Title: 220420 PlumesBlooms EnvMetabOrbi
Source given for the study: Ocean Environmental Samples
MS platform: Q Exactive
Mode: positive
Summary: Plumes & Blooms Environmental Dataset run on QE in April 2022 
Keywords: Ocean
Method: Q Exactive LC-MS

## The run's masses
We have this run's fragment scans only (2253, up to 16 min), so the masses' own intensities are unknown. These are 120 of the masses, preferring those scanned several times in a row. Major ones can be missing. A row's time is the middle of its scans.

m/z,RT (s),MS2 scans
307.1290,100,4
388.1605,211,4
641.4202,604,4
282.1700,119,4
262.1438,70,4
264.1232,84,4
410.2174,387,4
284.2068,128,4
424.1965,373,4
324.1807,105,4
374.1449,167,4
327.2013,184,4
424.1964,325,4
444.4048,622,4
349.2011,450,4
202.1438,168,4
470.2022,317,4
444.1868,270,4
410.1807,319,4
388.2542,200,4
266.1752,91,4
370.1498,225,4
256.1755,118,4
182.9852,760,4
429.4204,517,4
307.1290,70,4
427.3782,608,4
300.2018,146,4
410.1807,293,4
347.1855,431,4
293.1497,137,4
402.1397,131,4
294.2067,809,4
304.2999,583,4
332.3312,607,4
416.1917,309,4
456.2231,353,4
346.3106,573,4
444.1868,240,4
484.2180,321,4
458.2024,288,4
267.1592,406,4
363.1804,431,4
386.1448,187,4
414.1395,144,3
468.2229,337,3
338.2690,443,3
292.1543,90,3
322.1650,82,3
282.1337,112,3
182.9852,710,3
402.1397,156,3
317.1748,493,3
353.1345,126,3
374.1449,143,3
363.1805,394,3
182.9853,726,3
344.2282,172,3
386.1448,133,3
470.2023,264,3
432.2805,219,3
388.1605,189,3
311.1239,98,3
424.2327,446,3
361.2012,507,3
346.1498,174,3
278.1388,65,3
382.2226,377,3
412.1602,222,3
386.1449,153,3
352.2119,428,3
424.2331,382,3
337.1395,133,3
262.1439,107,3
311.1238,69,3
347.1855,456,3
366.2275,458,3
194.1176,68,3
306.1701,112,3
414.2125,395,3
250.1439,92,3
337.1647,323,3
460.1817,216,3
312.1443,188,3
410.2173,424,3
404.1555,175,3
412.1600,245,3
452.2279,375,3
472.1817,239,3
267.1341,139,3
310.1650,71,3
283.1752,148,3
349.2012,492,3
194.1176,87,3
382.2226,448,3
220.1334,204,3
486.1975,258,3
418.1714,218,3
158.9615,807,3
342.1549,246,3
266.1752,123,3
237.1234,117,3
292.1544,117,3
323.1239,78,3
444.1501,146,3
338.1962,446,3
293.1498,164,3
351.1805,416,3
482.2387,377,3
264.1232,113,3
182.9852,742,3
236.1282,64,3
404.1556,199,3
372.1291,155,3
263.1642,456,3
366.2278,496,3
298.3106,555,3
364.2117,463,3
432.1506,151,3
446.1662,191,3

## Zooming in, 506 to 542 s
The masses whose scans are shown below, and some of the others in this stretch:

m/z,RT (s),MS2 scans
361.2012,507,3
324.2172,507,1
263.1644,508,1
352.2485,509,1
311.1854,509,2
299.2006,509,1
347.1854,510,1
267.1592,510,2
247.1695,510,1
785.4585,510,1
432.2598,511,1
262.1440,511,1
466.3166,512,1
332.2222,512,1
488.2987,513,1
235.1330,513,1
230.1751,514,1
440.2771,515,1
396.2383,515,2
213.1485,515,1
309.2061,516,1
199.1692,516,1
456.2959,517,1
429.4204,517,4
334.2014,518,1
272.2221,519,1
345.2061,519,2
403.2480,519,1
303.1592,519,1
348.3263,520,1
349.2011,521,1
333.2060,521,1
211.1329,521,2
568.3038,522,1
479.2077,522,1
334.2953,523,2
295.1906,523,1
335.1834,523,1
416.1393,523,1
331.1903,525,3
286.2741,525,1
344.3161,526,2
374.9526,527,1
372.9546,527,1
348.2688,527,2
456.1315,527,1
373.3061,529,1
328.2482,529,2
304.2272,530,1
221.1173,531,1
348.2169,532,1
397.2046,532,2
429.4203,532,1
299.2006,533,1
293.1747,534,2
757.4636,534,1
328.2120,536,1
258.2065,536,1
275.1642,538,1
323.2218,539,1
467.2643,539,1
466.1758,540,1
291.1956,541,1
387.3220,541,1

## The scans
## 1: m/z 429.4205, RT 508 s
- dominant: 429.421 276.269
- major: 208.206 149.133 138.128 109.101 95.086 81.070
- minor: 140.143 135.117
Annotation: [M+H]+ of C29H52N2; a weak lead is CC(C)=CCNCCCCN(CC=C(C)C)CC1C(C)=CCC2C(C)(C)CCCC12C or something close to it. (p = 0.51).
Assigned peaks: 429.421 precursor; 276.269 C19H34N+; 208.206 C14H26N+; 149.133 C11H17+; 140.143 C9H18N+; 138.128 C9H16N+; 135.117 C10H15+; 109.101 C8H13+; 95.086 C7H11+; 81.070 C6H9+
Possible structures for C29H52N2 [M+H]+ (probability): 0.19 CC(C)=CCNCCCCN(CC=C(C)C)CC1C(C)=CCC2C(C)(C)CCCC12C; 0.10 CC(C)=CCCC(C)=CCCC(C)=CCNCCCCNCC=C(C)CCC=C(C)C (in silico); 0.71 other

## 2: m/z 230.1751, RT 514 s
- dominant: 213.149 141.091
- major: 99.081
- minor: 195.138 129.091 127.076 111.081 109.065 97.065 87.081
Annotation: Likely formula C12H20O3 ([M+NH4]+, ion C12H24NO3+). (p = 0.94).
Assigned peaks: 213.149 C12H21O3+ (loss of NH3); 195.138 C12H19O2+ (loss of H2O + NH3); 141.091 C8H13O2+ (loss of C4H11NO); 129.091 C7H13O2+; 127.076 C7H11O2+; 111.081 C7H11O+; 109.065 C7H9O+; 99.081 C6H11O+; 97.065 C6H9O+; 87.081 C5H11O+

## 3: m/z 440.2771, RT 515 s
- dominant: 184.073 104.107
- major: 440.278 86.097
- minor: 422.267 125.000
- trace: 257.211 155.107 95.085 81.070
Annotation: [M+H]+ of LPC 12:0, C20H42NO7P (rule-based lipid annotation). Branching and the place of the chain on the backbone are not determined.
Assigned peaks: 440.278 precursor; 422.267 C20H41NO6P+ (loss of H2O); 184.073 C5H15NO4P+; 125.000 C2H6O4P+; 104.107 C5H14NO+; 86.097 C5H12N+

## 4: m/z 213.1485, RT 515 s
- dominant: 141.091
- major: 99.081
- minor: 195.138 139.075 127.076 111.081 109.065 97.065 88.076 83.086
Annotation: Elutes with scan 2, and the two masses fit one molecule, C12H20O3, as [M+NH4]+ there and [M+H]+ here. That would make the ion C12H21O3+.
Assigned peaks: 195.138 C12H19O2+ (loss of H2O); 141.091 C8H13O2+ (loss of C4H8O); 139.075 C8H11O2+ (loss of C4H10O); 127.076 C7H11O2+ (loss of C5H10O); 111.081 C7H11O+; 109.065 C7H9O+; 99.081 C6H11O+; 97.065 C6H9O+; 83.086 C6H11+

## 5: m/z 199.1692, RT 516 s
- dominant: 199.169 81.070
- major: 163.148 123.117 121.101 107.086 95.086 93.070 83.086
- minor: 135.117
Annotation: The ion is C12H23O2+. (p = 1.00).
Assigned peaks: 199.169 precursor; 163.148 C12H19+ (loss of 2 H2O); 135.117 C10H15+; 123.117 C9H15+ (loss of C3H8O2); 121.101 C9H13+; 107.086 C8H11+; 95.086 C7H11+; 93.070 C7H9+; 83.086 C6H11+; 81.070 C6H9+

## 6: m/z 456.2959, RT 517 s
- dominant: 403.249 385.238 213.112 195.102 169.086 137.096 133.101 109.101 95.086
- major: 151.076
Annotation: The ion is C24H42NO7+. (p = 1.00).
Assigned peaks: 403.249 C24H35O5+ (loss of 2 H2O + NH3); 385.238 C24H33O4+; 213.112 C11H17O4+; 195.102 C11H15O3+; 169.086 C9H13O3+; 151.076 C9H11O2+; 137.096 C9H13O+; 133.101 C10H13+; 109.101 C8H13+; 95.086 C7H11+

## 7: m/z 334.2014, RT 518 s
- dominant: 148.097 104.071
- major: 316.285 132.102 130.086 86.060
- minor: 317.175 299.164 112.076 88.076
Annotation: The ion is C19H28NO4+. (p = 0.99).
Assigned peaks: 317.175 C19H25O4+ (loss of NH3); 299.164 C19H23O3+ (loss of H2O + NH3)

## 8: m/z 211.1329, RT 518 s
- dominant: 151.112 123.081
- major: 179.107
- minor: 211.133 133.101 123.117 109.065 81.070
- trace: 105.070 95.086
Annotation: Likely formula C12H18O3 ([M+H]+, ion C12H19O3+). (p = 0.88).
Assigned peaks: 211.133 precursor; 179.107 C11H15O2+ (loss of CH4O); 151.112 C10H15O+ (loss of C2H4O2); 133.101 C10H13+ (loss of C2H6O3); 123.117 C9H15+ (loss of C3H4O3); 123.081 C8H11O+ (loss of C4H8O2); 109.065 C7H9O+; 81.070 C6H9+
Possible structures for C12H18O3 [M+H]+ (probability): 0.21 Jasmonic acid, CCC=CCC1C(=O)CCC1CC(=O)O; 0.09 CCCc1oc(CCC(=O)O)c(C)c1C (in silico); 0.70 other

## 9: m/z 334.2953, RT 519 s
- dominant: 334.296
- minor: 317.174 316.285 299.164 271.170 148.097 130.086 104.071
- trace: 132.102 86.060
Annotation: Best ion formula, uncertain: C18H40NO4+. (p = 0.80).
Assigned peaks: 334.296 precursor; 316.285 C18H38NO3+ (loss of H2O); 148.097 C6H14NO3+; 132.102 C6H14NO2+; 130.086 C6H12NO2+; 104.071 C4H10NO2+; 86.060 C4H8NO+

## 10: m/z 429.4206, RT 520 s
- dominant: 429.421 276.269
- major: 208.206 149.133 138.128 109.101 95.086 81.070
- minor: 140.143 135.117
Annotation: [M+H]+ of C29H52N2; a weak lead is CC(C)=CCNCCCCN(CC=C(C)C)CC1C(C)=CCC2C(C)(C)CCCC12C or something close to it. (p = 0.51).
Assigned peaks: 429.421 precursor; 276.269 C19H34N+; 208.206 C14H26N+; 149.133 C11H17+; 140.143 C9H18N+; 138.128 C9H16N+; 135.117 C10H15+; 109.101 C8H13+; 95.086 C7H11+; 81.070 C6H9+
Possible structures for C29H52N2 [M+H]+ (probability): 0.19 CC(C)=CCNCCCCN(CC=C(C)C)CC1C(C)=CCC2C(C)(C)CCCC12C; 0.10 CC(C)=CCCC(C)=CCCC(C)=CCNCCCCNCC=C(C)CCC=C(C)C (in silico); 0.71 other

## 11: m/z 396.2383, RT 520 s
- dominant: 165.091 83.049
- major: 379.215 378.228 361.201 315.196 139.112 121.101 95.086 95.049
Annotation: The ion is C21H34NO6+. (p = 1.00).
Assigned peaks: 378.228 C21H32NO5+ (loss of H2O); 361.201 C21H29O5+ (loss of H2O + NH3); 315.196 C20H27O3+; 165.091 C10H13O2+; 139.112 C9H15O+; 121.101 C9H13+; 95.086 C7H11+; 95.049 C6H7O+; 83.049 C5H7O+

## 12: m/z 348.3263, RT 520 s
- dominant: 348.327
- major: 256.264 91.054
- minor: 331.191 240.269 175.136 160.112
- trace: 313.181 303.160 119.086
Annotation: The ion is C23H42NO+. (p = 1.00). Class: Benzene and substituted derivatives.
Assigned peaks: 348.327 precursor; 256.264 C16H34NO+ (loss of C7H8); 240.269 C16H34N+; 175.136 C12H17N+•; 160.112 C11H14N+; 119.086 C9H11+; 91.054 C7H7+

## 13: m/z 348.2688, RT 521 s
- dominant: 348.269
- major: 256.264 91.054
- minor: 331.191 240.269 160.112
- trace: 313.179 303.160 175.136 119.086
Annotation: Fragments with one fitting formula: 160.112 C11H14N+, 119.086 C9H11+, 91.054 C7H7+. Often a marker: 91.054 (benzyl or tropylium); isomers are possible.

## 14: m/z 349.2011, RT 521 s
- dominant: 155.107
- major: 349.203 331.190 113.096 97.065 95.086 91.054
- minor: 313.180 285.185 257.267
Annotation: The ion is C20H29O5+. (p = 1.00).
Assigned peaks: 349.203 precursor; 331.190 C20H27O4+ (loss of H2O); 313.180 C20H25O3+ (loss of 2 H2O); 285.185 C19H25O2+ (loss of CH2O2 + H2O); 155.107 C9H15O2+; 113.096 C7H13O+; 97.065 C6H9O+; 95.086 C7H11+; 91.054 C7H7+

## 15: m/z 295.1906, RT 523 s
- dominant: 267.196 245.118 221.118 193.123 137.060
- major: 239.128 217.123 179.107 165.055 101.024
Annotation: The ion is C17H27O4+. (p = 0.99).
Assigned peaks: 267.196 C16H27O3+ (loss of CO); 239.128 C13H19O4+ (loss of C4H8); 221.118 C13H17O3+ (loss of C4H10O); 217.123 C14H17O2+; 193.123 C12H17O2+; 179.107 C11H15O2+; 165.055 C9H9O3+; 137.060 C8H9O2+; 101.024 C4H5O3+

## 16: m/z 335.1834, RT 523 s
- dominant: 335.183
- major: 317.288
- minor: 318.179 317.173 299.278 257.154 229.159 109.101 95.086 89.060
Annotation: Best ion formula, uncertain: C17H28NaO5+. The call may need more than this one scan. (p = 0.54).
Assigned peaks: 335.183 precursor; 317.173 C17H26NaO4+ (loss of H2O); 257.154 C17H21O2+; 229.159 C16H21O+; 109.101 C8H13+; 95.086 C7H11+

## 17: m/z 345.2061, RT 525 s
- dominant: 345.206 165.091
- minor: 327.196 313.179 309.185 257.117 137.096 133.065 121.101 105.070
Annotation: The ion is C21H29O4+. (p = 1.00).
Assigned peaks: 345.206 precursor; 327.196 C21H27O3+ (loss of H2O); 313.179 C20H25O3+ (loss of CH4O); 309.185 C21H25O2+ (loss of 2 H2O); 257.117 C16H17O3+ (loss of C5H12O); 165.091 C10H13O2+; 137.096 C9H13O+; 133.065 C9H9O+; 121.101 C9H13+; 105.070 C8H9+

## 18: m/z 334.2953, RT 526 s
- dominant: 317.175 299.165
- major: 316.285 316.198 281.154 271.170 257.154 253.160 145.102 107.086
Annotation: Mass differences fit H2O to 316.285. Fragments with one fitting formula: 107.086 C8H11+.

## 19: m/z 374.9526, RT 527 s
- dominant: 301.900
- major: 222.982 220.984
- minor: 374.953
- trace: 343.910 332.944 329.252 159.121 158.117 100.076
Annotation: Ranked ion formulas (unconfirmed): C16H9BrClN2O2+ 0.54. Top candidate: [M+H]+ of C16H8BrClN2O2.

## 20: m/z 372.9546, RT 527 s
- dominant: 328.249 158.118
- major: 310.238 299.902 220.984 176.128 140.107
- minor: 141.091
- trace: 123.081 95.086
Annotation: Best ion formula, uncertain: C13H15Br2N2O+. Much of the strong signal is not assigned to this ion.

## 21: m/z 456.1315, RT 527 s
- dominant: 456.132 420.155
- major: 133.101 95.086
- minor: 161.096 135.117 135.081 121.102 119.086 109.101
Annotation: Likely formula C20H29Cl2NO5 ([M+Na]+, ion C20H29Cl2NNaO5+). (p = 0.80).
Assigned peaks: 456.132 precursor; 420.155 C20H28ClNNaO5+ (loss of HCl); 161.096 C11H13O+; 135.117 C10H15+; 135.081 C9H11O+; 133.101 C10H13+; 121.102 C9H13+; 119.086 C9H11+; 109.101 C8H13+; 95.086 C7H11+

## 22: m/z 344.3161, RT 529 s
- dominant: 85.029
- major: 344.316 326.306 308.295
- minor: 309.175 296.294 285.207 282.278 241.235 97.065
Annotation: The ion is C20H42NO3+. (p = 0.99).
Assigned peaks: 344.316 precursor; 326.306 C20H40NO2+ (loss of H2O); 308.295 C20H38NO+ (loss of 2 H2O); 296.294 C19H38NO+ (loss of CH4O2); 282.278 C18H36NO+ (loss of C2H6O2); 97.065 C6H9O+; 85.029 C4H5O2+

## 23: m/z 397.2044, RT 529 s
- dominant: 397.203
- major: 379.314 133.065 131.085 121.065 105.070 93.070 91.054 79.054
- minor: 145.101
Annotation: Ranked ion formulas (unconfirmed): C21H33O5S+ 0.70; C24H30ClN2O+ 0.12. If C21H33O5S+: assigned ions: 145.101 C11H13+, 133.065 C9H9O+, 131.085 C10H11+, 121.065 C8H9O+, 105.070 C8H9+, 93.070 C7H9+, 91.054 C7H7+, 79.054 C6H7+.

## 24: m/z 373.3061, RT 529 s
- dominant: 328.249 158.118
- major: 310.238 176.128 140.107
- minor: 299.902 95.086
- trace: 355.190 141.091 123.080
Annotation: Best ion formula, uncertain: C20H41N2O4+. (p = 0.71).
Assigned peaks: 328.249 C18H34NO4+ (loss of C2H7N); 310.238 C18H32NO3+; 176.128 C8H18NO3+; 158.118 C8H16NO2+; 140.107 C8H14NO+; 95.086 C7H11+

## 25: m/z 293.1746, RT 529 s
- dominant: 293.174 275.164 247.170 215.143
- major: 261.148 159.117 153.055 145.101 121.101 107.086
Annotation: The ion is C17H25O4+. (p = 0.99).
Assigned peaks: 293.174 precursor; 275.164 C17H23O3+ (loss of H2O); 261.148 C16H21O3+ (loss of CH4O); 247.170 C16H23O2+ (loss of CH2O2); 215.143 C15H19O+ (loss of C2H6O3); 159.117 C12H15+; 153.055 C8H9O3+; 145.101 C11H13+; 121.101 C9H13+; 107.086 C8H11+

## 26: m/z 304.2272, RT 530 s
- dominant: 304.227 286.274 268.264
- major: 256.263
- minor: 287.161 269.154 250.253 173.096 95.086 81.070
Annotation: Best ion formula, uncertain: C19H30NO2+.

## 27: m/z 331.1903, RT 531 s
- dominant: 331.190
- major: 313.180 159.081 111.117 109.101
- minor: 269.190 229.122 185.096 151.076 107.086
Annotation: The ion is C20H27O4+. (p = 1.00).
Assigned peaks: 331.190 precursor; 313.180 C20H25O3+ (loss of H2O); 269.190 C19H25O+ (loss of CH2O3); 229.122 C15H17O2+; 185.096 C13H13O+; 159.081 C11H11O+; 151.076 C9H11O2+; 111.117 C8H15+; 109.101 C8H13+; 107.086 C8H11+

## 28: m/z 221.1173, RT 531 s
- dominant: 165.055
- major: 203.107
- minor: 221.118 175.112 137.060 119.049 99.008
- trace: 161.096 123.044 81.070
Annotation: The ion is C13H17O3+. (p = 1.00).
Assigned peaks: 221.118 precursor; 203.107 C13H15O2+ (loss of H2O); 175.112 C12H15O+ (loss of CH2O2); 165.055 C9H9O3+ (loss of C4H8); 137.060 C8H9O2+ (loss of C5H8O); 119.049 C8H7O+; 99.008 C4H3O3+

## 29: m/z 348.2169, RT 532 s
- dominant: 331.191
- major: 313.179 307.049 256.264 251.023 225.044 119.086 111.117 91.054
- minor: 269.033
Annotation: Likely formula C20H26O4 ([M+NH4]+, ion C20H30NO4+). (p = 0.93).
Assigned peaks: 331.191 C20H27O4+ (loss of NH3); 313.179 C20H25O3+ (loss of H2O + NH3); 119.086 C9H11+; 111.117 C8H15+; 91.054 C7H7+

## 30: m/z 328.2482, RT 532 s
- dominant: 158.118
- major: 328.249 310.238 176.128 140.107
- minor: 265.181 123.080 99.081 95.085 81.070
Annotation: [M+H]+ of C18H33NO4; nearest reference C1CCCCCC(C)OC(=O)CC(O)C(CC(C)C)NC(=O)C1, or a close isomer.
Assigned peaks: 328.249 precursor; 310.238 C18H32NO3+ (loss of H2O); 176.128 C8H18NO3+; 158.118 C8H16NO2+; 140.107 C8H14NO+; 123.080 C8H11O+

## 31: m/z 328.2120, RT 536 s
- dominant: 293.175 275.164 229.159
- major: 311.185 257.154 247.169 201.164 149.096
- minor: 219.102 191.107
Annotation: Likely formula C17H26O5 ([M+NH4]+, ion C17H30NO5+). (p = 1.00).
Assigned peaks: 311.185 C17H27O5+ (loss of NH3); 293.175 C17H25O4+ (loss of H2O + NH3); 275.164 C17H23O3+ (loss of 2 H2O + NH3); 257.154 C17H21O2+; 247.169 C16H23O2+; 229.159 C16H21O+; 201.164 C15H21+; 149.096 C10H13O+

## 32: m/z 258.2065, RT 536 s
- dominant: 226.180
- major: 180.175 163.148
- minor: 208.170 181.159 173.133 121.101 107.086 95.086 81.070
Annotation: The ion is C14H28NO3+. (p = 1.00).
Assigned peaks: 226.180 C13H24NO2+ (loss of CH4O); 208.170 C13H22NO+; 181.159 C12H21O+ (loss of C2H7NO2); 180.175 C12H22N+ (loss of C2H6O3); 173.133 C13H17+; 163.148 C12H19+; 121.101 C9H13+; 107.086 C8H11+; 95.086 C7H11+; 81.070 C6H9+

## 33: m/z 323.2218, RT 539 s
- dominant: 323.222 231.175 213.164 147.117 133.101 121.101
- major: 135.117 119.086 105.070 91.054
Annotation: The ion is C19H31O4+. (p = 1.00).
Assigned peaks: 323.222 precursor; 231.175 C16H23O+ (loss of C3H8O3); 213.164 C16H21+; 147.117 C11H15+; 135.117 C10H15+; 133.101 C10H13+; 121.101 C9H13+; 119.086 C9H11+; 105.070 C8H9+; 91.054 C7H7+

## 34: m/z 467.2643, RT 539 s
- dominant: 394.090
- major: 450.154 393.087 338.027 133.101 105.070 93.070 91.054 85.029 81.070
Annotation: The ion is C25H39O8+. A better scan would help confirm this. (p = 0.95).
Assigned peaks: 133.101 C10H13+; 105.070 C8H9+; 93.070 C7H9+; 91.054 C7H7+; 85.029 C4H5O2+; 81.070 C6H9+

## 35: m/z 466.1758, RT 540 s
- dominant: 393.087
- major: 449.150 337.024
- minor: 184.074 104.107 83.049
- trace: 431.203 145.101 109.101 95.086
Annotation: Mass differences fit NH3 to 449.150. Ranked ion formulas (unconfirmed): C28H24N3O4+ 0.61. If C28H24N3O4+: peaks explained: 449.150 C28H21N2O4+, 393.087 C24H13N2O4+, 83.049 C5H7O+.

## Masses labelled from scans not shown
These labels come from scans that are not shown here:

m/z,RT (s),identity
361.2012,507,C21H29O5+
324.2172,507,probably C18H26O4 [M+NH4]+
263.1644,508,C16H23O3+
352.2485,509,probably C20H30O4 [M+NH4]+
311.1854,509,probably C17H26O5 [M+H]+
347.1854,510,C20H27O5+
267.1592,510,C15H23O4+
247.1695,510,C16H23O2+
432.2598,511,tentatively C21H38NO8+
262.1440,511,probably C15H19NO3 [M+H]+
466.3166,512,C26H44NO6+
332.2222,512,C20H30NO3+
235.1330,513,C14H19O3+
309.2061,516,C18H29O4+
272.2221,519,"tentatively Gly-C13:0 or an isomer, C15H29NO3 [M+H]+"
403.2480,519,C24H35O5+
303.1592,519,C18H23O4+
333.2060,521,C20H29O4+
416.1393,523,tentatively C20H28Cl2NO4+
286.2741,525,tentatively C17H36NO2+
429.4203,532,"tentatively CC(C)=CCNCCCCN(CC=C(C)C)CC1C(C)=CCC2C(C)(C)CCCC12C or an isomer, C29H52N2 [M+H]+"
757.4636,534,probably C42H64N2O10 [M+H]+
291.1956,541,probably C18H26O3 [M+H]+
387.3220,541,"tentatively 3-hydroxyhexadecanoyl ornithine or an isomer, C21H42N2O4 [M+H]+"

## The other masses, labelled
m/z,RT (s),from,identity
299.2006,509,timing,probably [M+H-2H2O]+ of the molecule that gives 352.2485 (C20H30O4)
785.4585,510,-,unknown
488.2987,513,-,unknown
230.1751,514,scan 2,probably C12H20O3 [M+NH4]+
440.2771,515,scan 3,"LPC 12:0, C20H42NO7P [M+H]+"
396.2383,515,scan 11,C21H34NO6+
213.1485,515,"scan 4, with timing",probably [M+H]+ of the molecule that gives 230.1751 (C12H20O3)
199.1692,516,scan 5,C12H23O2+
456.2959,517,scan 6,C24H42NO7+
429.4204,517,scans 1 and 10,"tentatively CC(C)=CCNCCCCN(CC=C(C)C)CC1C(C)=CCC2C(C)(C)CCCC12C or an isomer, C29H52N2 [M+H]+"
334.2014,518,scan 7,C19H28NO4+
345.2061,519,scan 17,C21H29O4+
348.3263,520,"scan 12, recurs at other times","C23H42NO+ (perhaps background, or a peak's tail)"
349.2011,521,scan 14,C20H29O5+
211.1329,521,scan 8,probably C12H18O3 [M+H]+
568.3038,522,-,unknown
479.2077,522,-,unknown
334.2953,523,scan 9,tentatively C18H40NO4+
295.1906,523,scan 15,C17H27O4+
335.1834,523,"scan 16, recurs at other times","tentatively C17H28NaO5+ (perhaps background, or a peak's tail)"
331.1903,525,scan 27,C20H27O4+
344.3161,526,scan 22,C20H42NO3+
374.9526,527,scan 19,unknown
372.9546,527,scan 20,tentatively C13H15Br2N2O+ (the spectrum may be mixed)
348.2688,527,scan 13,unknown
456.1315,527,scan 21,probably C20H29Cl2NO5 [M+Na]+
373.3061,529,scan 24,tentatively C20H41N2O4+
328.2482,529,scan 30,"tentatively CC(C)CC1NC(=O)CCCCCCCC(C)OC(=O)CC1O or an isomer, C18H33NO4 [M+H]+"
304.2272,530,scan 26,tentatively C19H30NO2+
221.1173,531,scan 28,C13H17O3+
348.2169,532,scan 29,probably C20H26O4 [M+NH4]+
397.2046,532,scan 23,unknown
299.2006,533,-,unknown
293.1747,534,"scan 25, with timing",probably [M+H-H2O]+ of the molecule that gives 328.2120 (C17H26O5)
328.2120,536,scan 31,probably C17H26O5 [M+NH4]+
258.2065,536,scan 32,C14H28NO3+
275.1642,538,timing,probably [M+H-2H2O]+ of the molecule that gives 328.2120 (C17H26O5)
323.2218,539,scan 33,C19H31O4+
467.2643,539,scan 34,probably C25H39O8+
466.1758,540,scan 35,unknown

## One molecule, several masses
- At 509 s, 2 masses probably come from one molecule, C20H30O4: 352.2485 [M+NH4]+ and 299.2006 [M+H-2H2O]+.
- At 514 s, 2 masses probably come from one molecule, C12H20O3: 230.1751 [M+NH4]+ and 213.1485 [M+H]+.
- At 536 s, 3 masses probably come from one molecule, C17H26O5: 328.2120 [M+NH4]+, 293.1747 [M+H-H2O]+ and 275.1642 [M+H-2H2O]+.